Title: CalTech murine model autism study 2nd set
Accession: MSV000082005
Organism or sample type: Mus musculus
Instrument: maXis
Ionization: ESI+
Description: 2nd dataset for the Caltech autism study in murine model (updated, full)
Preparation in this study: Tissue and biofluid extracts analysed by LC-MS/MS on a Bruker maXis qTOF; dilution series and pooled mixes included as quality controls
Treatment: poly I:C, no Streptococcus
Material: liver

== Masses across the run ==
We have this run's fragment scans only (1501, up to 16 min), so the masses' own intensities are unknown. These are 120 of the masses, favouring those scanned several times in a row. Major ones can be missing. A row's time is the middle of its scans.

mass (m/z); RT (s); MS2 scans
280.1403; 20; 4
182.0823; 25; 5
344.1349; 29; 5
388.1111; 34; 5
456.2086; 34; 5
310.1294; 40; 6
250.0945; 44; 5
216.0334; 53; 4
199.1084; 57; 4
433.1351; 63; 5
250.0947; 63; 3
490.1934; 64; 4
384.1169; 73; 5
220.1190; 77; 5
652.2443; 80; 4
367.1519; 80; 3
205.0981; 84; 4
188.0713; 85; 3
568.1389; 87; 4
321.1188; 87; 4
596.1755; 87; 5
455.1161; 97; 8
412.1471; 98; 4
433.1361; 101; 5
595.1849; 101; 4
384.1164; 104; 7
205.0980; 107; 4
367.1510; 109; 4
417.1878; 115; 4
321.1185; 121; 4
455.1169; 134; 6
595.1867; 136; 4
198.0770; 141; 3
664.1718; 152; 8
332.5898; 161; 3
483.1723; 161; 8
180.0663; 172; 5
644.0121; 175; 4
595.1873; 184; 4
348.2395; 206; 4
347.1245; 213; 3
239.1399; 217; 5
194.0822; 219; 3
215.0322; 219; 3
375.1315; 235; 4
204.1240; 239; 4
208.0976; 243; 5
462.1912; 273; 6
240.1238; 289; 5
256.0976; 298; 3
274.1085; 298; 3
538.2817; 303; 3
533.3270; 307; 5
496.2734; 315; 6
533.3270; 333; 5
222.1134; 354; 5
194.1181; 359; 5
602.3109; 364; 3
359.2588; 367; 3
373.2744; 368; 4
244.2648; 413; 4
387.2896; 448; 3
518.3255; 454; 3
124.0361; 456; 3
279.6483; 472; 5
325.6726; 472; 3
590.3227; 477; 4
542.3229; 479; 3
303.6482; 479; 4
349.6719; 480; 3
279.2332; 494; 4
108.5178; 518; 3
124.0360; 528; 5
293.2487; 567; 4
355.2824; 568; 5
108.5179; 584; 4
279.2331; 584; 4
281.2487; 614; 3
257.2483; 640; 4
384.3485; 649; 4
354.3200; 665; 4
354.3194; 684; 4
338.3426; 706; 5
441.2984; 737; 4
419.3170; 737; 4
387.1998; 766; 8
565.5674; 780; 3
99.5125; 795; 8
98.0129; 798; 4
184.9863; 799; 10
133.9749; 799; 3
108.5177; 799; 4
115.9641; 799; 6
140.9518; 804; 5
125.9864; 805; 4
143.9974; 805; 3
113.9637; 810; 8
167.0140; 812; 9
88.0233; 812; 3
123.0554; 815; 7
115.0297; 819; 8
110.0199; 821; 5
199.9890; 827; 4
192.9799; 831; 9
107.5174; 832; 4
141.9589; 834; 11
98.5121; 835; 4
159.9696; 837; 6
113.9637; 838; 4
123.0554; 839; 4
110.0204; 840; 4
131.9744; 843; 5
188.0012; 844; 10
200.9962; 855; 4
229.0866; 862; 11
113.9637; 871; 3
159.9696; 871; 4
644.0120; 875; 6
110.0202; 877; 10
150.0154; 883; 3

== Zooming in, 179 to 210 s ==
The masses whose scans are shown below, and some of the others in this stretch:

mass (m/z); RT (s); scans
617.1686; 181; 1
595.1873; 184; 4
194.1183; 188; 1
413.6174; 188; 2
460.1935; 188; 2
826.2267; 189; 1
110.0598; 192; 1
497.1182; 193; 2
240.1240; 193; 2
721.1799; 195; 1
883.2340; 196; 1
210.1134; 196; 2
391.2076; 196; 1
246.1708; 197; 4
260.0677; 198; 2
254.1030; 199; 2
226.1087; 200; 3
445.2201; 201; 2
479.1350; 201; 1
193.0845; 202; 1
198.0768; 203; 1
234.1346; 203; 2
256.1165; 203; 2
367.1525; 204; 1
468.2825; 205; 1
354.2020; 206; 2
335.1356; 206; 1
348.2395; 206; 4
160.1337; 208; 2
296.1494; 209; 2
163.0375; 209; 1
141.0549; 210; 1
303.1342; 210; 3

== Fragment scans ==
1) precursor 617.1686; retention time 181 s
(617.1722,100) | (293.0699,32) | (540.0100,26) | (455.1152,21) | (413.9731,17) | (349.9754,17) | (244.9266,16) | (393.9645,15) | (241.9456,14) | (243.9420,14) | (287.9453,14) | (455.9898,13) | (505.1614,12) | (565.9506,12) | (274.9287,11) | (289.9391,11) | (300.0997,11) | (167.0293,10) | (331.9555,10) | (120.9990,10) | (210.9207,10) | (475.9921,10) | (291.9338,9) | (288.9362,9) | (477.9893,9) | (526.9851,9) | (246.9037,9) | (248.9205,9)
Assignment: [2M+Na]+ of C11H15N5O3S, probably 5'-methylthioadenosine, CSCC1OC(n2cnc3c(N)ncnc32)C(O)C1O. Class: 5'-deoxyribonucleosides. This ion alone may not settle the call.

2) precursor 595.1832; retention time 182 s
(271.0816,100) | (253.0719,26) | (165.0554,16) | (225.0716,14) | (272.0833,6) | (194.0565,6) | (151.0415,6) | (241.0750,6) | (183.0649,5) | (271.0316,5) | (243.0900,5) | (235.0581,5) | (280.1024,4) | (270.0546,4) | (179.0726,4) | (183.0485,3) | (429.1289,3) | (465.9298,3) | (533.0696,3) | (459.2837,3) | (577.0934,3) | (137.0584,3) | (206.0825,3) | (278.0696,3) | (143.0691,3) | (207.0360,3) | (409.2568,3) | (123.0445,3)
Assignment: Elutes with scan 1, and the two masses fit one molecule, C11H15N5O3S, as [2M+Na]+ there and [2M+H]+ here. Without that clue: Best ion formula, uncertain: C24H35O17+.
Peaks:
165.0554 C9H9O3+
183.0649 C9H11O4+
253.0719 C12H13O6+
271.0316 C7H11O11+
271.0816 C12H15O7+

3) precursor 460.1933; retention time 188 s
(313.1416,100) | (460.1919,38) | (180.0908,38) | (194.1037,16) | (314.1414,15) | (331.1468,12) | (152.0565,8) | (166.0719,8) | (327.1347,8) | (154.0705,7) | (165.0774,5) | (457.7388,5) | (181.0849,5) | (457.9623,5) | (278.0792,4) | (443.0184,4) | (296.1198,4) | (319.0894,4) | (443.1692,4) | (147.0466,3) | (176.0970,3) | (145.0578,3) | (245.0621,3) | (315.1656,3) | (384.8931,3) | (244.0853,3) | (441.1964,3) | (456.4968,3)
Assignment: [M+H]+ of C20H25N7O6; best candidate, uncertain: 5-methyltetrahydrofolic acid, CN1c2c(nc(N)[nH]c2=O)NCC1CNc1ccc(C(=O)NC(CCC(=O)O)C(=O)O)cc1.
Peaks:
154.0705 C4H12NO5+
165.0774 C7H9N4O+
180.0908 C9H12N2O2+•
331.1468 C12H21N5O6+•
460.1919 C20H26N7O6+ (precursor)
Possible structures for C20H25N7O6 [M+H]+ (probability):
5-methyltetrahydrofolic acid, CN1c2c(nc(N)[nH]c2=O)NCC1CNc1ccc(C(=O)NC(CCC(=O)O)C(=O)O)cc1 65%
other 35%

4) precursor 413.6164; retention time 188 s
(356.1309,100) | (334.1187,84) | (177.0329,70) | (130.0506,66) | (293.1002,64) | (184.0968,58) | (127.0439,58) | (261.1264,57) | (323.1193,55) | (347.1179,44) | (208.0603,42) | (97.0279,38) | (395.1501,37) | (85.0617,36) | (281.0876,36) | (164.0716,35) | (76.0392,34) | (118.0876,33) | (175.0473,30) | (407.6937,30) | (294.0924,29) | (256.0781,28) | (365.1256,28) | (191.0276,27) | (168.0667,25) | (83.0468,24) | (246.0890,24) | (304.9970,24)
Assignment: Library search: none. No formula scored well. Fragments with one fitting formula: 130.0506 C5H8NO3+, 118.0876 C5H12NO2+, 76.0392 C2H6NO2+.

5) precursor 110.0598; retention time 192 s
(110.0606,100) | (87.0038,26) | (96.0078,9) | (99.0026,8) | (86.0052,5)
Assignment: Best ion formula, uncertain: C6H8NO+. A better scan would help confirm this.

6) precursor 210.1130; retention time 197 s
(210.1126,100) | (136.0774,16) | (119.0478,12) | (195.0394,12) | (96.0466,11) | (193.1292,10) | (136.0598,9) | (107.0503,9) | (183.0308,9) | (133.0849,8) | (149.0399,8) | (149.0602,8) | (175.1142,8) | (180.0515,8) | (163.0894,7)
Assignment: The ion is C11H16NO3+.

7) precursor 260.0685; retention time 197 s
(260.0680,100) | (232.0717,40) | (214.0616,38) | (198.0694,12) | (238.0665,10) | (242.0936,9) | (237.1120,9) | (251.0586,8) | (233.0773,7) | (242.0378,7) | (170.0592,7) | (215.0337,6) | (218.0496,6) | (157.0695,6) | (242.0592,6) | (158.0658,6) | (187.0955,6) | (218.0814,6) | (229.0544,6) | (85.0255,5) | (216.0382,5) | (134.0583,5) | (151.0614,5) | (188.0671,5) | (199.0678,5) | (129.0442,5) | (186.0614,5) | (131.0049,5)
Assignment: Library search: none. Tentative formulas, best first: C12H10N3O4+, score 0.12. Neutral losses: H2O to 242.0592.

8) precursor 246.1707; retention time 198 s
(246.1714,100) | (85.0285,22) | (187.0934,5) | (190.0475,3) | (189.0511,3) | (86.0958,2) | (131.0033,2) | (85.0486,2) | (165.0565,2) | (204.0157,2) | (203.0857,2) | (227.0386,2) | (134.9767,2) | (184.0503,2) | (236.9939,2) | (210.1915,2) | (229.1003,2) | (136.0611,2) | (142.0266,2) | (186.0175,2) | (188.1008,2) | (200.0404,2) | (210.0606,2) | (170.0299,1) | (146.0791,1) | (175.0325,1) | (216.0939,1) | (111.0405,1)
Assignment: The ion is C12H24NO4+.
Peaks:
85.0285 C4H5O2+
86.0958 C5H12N+
136.0611 C4H10NO4+
246.1714 C12H24NO4+ (precursor)

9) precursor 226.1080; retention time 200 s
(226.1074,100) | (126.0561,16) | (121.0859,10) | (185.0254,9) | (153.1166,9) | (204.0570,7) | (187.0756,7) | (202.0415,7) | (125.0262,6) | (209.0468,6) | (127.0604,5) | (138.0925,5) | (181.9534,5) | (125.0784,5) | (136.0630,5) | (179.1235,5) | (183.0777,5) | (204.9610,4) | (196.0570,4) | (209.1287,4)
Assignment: Best ion formula, uncertain: C11H16NO4+. A better scan would help confirm this.

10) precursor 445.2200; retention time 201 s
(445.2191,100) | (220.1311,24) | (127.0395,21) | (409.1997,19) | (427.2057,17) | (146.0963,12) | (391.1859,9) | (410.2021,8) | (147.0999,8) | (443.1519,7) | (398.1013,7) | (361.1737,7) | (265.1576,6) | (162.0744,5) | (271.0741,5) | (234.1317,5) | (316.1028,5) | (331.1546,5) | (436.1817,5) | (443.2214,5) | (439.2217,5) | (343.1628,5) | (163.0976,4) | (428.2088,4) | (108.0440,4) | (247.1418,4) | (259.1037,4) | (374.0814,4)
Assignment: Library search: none. No formula scored well. Neutral losses: 2 H2O to 409.1997, C6H12O6 to 265.1576. Fragments with one fitting formula: 146.0963 C10H12N+.

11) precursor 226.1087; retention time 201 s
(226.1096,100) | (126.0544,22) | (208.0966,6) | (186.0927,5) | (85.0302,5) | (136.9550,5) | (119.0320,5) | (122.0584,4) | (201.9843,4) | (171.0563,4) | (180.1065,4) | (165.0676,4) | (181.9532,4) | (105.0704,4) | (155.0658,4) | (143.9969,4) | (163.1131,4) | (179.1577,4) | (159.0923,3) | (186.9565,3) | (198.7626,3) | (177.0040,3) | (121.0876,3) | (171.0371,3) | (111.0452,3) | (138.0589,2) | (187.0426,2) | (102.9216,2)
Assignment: Best ion formula, uncertain: C11H16NO4+.

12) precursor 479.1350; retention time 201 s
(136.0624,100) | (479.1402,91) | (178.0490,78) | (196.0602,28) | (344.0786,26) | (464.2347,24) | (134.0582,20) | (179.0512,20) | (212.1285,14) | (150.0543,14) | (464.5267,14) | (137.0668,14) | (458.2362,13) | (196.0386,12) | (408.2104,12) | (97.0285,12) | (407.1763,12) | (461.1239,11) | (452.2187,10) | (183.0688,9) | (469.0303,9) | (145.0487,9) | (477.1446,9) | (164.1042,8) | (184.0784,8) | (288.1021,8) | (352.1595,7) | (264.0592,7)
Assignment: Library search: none. Tentative formulas, best first: C27H19N4O5+, score 0.12. Neutral losses: H2O to 461.1239.

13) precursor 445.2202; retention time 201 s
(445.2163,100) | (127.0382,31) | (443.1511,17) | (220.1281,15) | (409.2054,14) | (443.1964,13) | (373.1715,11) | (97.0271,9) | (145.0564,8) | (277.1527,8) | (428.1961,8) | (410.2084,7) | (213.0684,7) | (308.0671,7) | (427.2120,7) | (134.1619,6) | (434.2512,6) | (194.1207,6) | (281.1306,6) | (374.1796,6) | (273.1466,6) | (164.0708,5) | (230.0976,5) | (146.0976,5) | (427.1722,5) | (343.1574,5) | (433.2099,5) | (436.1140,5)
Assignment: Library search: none. No formula scored well. Neutral losses: NH3 to 428.1961, H2O to 427.2120. Fragments with one fitting formula: 146.0976 C10H12N+.

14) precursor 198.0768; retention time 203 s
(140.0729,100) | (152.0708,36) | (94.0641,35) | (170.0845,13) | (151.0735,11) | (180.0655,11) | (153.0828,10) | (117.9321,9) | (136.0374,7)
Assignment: The ion is C9H12NO4+. A better scan would help confirm this.

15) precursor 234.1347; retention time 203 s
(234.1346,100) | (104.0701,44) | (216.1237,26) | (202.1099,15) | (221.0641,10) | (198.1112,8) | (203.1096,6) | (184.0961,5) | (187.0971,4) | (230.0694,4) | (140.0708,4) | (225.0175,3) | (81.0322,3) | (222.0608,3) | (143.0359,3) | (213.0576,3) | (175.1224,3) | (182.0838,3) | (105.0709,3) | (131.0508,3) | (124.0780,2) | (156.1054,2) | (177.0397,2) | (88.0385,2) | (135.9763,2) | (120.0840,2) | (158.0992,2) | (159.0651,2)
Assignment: Likely formula C10H19NO5 ([M+H]+, ion C10H20NO5+).
Peaks:
88.0385 C3H6NO2+
104.0701 C4H10NO2+
140.0708 C7H10NO2+
159.0651 C7H11O4+ loss of C3H9NO
184.0961 C9H14NO3+
187.0971 C9H15O4+ loss of CH5NO
216.1237 C10H18NO4+ loss of H2O
234.1346 C10H20NO5+ (precursor)
Possible structures for C10H19NO5 [M+H]+ (probability):
Hopantenic acid, CC(C)(CO)C(O)C(=O)NCCCC(=O)O 26%
Methyl pantothenate, COC(=O)CCNC(=O)C(O)C(C)(C)CO 14%
CC(CC(=O)O)NC(=O)C(O)C(C)(C)CO 4%
other 56%

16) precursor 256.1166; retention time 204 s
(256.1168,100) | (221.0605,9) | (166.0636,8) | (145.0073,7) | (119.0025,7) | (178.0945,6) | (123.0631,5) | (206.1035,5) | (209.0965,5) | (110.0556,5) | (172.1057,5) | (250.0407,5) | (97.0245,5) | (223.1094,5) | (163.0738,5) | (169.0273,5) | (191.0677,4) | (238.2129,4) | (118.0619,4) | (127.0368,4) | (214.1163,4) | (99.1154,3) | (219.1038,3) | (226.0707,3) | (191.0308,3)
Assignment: Elutes with scan 15, and the two masses fit one molecule, C10H19NO5, as [M+H]+ there and [M+Na]+ here. So this ion is probably C10H19NNaO5+.

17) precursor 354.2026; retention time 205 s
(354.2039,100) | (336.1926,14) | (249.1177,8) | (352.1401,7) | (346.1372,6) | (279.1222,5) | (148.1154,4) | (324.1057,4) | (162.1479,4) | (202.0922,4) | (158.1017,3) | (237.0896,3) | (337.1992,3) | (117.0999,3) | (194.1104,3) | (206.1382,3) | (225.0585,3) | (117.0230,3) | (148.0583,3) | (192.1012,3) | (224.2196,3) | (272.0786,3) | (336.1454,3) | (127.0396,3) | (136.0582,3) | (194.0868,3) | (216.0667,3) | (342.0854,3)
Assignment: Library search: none. No formula scored well. Neutral losses: H2O to 336.1926. Fragments with one fitting formula: 162.1479 C8H20NO2+.

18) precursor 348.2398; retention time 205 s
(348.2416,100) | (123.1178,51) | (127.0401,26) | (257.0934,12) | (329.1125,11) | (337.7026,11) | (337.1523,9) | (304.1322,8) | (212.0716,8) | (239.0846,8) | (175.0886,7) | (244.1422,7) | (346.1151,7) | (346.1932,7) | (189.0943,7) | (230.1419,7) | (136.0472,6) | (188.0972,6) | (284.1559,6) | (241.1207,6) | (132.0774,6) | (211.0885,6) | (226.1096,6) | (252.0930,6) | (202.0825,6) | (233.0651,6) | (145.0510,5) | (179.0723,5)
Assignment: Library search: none. No formula scored well. Fragments with one fitting formula: 123.1178 C9H15+.

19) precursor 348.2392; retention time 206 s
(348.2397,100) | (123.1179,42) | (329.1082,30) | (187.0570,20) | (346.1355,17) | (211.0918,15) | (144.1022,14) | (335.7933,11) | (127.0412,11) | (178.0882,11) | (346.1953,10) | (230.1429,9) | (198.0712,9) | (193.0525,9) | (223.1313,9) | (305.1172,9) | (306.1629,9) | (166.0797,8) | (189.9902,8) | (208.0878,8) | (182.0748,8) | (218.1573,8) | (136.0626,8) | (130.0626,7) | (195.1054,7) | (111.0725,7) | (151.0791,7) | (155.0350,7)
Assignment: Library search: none. No formula scored well. Fragments with one fitting formula: 123.1179 C9H15+.

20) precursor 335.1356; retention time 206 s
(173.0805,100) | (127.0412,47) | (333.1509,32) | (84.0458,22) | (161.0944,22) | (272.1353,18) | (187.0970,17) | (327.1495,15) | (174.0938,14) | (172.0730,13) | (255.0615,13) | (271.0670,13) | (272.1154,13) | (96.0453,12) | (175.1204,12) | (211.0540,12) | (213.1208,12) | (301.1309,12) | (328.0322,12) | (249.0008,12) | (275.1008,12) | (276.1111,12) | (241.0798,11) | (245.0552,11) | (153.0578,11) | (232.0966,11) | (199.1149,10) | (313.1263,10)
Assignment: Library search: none. No formula scored well. Fragments with one fitting formula: 96.0453 C5H6NO+, 84.0458 C4H6NO+. Often a marker: 84.0458 (glutamate or glutamine fragment); isomers are possible.

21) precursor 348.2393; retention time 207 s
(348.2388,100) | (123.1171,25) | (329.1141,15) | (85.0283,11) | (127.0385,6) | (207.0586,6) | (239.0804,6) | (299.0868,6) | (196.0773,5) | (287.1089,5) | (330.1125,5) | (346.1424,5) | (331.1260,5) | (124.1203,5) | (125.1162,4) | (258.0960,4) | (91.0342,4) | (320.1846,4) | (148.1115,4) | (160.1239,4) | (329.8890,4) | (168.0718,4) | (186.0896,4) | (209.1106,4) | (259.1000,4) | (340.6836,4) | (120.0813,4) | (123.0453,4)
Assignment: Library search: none. No formula scored well. Fragments with one fitting formula: 123.1171 C9H15+, 123.0453 C7H7O2+, 120.0813 C8H10N+, 85.0283 C4H5O2+.

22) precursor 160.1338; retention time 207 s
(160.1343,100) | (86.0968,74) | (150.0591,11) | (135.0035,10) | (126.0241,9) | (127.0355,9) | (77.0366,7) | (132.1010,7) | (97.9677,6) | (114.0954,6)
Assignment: The ion is C8H18NO2+.
Peaks:
86.0968 C5H12N+ loss of C3H6O2
132.1010 C6H14NO2+ loss of C2H4
160.1343 C8H18NO2+ (precursor)

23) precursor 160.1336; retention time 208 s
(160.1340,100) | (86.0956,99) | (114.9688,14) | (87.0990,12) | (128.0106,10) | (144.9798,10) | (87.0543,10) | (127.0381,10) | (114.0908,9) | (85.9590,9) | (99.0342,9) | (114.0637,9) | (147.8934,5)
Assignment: The ion is C8H18NO2+.
Peaks:
86.0956 C5H12N+ loss of C3H6O2
114.0908 C6H12NO+ loss of C2H6O
160.1340 C8H18NO2+ (precursor)

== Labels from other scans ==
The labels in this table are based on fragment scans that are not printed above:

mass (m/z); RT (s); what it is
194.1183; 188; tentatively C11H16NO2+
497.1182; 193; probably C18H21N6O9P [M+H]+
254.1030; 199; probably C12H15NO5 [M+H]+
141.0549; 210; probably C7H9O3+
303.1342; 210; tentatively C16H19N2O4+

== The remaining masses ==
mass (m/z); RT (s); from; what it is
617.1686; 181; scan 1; likely 5'-methylthioadenosine, C11H15N5O3S [2M+Na]+
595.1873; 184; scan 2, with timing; tentatively C24H35O17+, though it may just be [2M+H]+ of the molecule that gives 617.1686 (likely 5'-methylthioadenosine)
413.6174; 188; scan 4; unassigned
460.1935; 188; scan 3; tentatively 5-methyltetrahydrofolic acid, C20H25N7O6 [M+H]+
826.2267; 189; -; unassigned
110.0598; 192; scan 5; tentatively C6H8NO+
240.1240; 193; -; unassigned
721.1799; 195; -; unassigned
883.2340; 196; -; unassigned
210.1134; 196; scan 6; probably C11H16NO3+
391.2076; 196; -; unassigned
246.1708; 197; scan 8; C12H24NO4+
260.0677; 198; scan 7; unassigned
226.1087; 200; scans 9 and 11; tentatively C11H16NO4+
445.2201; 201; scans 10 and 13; unassigned
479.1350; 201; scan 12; unassigned
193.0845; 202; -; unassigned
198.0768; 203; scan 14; probably C9H12NO4+
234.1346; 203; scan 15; probably C10H19NO5 [M+H]+
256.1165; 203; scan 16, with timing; probably [M+Na]+ of the molecule that gives 234.1346 (C10H19NO5)
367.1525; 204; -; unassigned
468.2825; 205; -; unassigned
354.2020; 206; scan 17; unassigned
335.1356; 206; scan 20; unassigned
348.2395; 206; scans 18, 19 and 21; unassigned
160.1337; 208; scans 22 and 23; C8H18NO2+
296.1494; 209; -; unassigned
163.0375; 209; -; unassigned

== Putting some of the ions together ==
- At 203 s, 2 masses probably come from one molecule, C10H19NO5: 234.1346 [M+H]+ and 256.1165 [M+Na]+.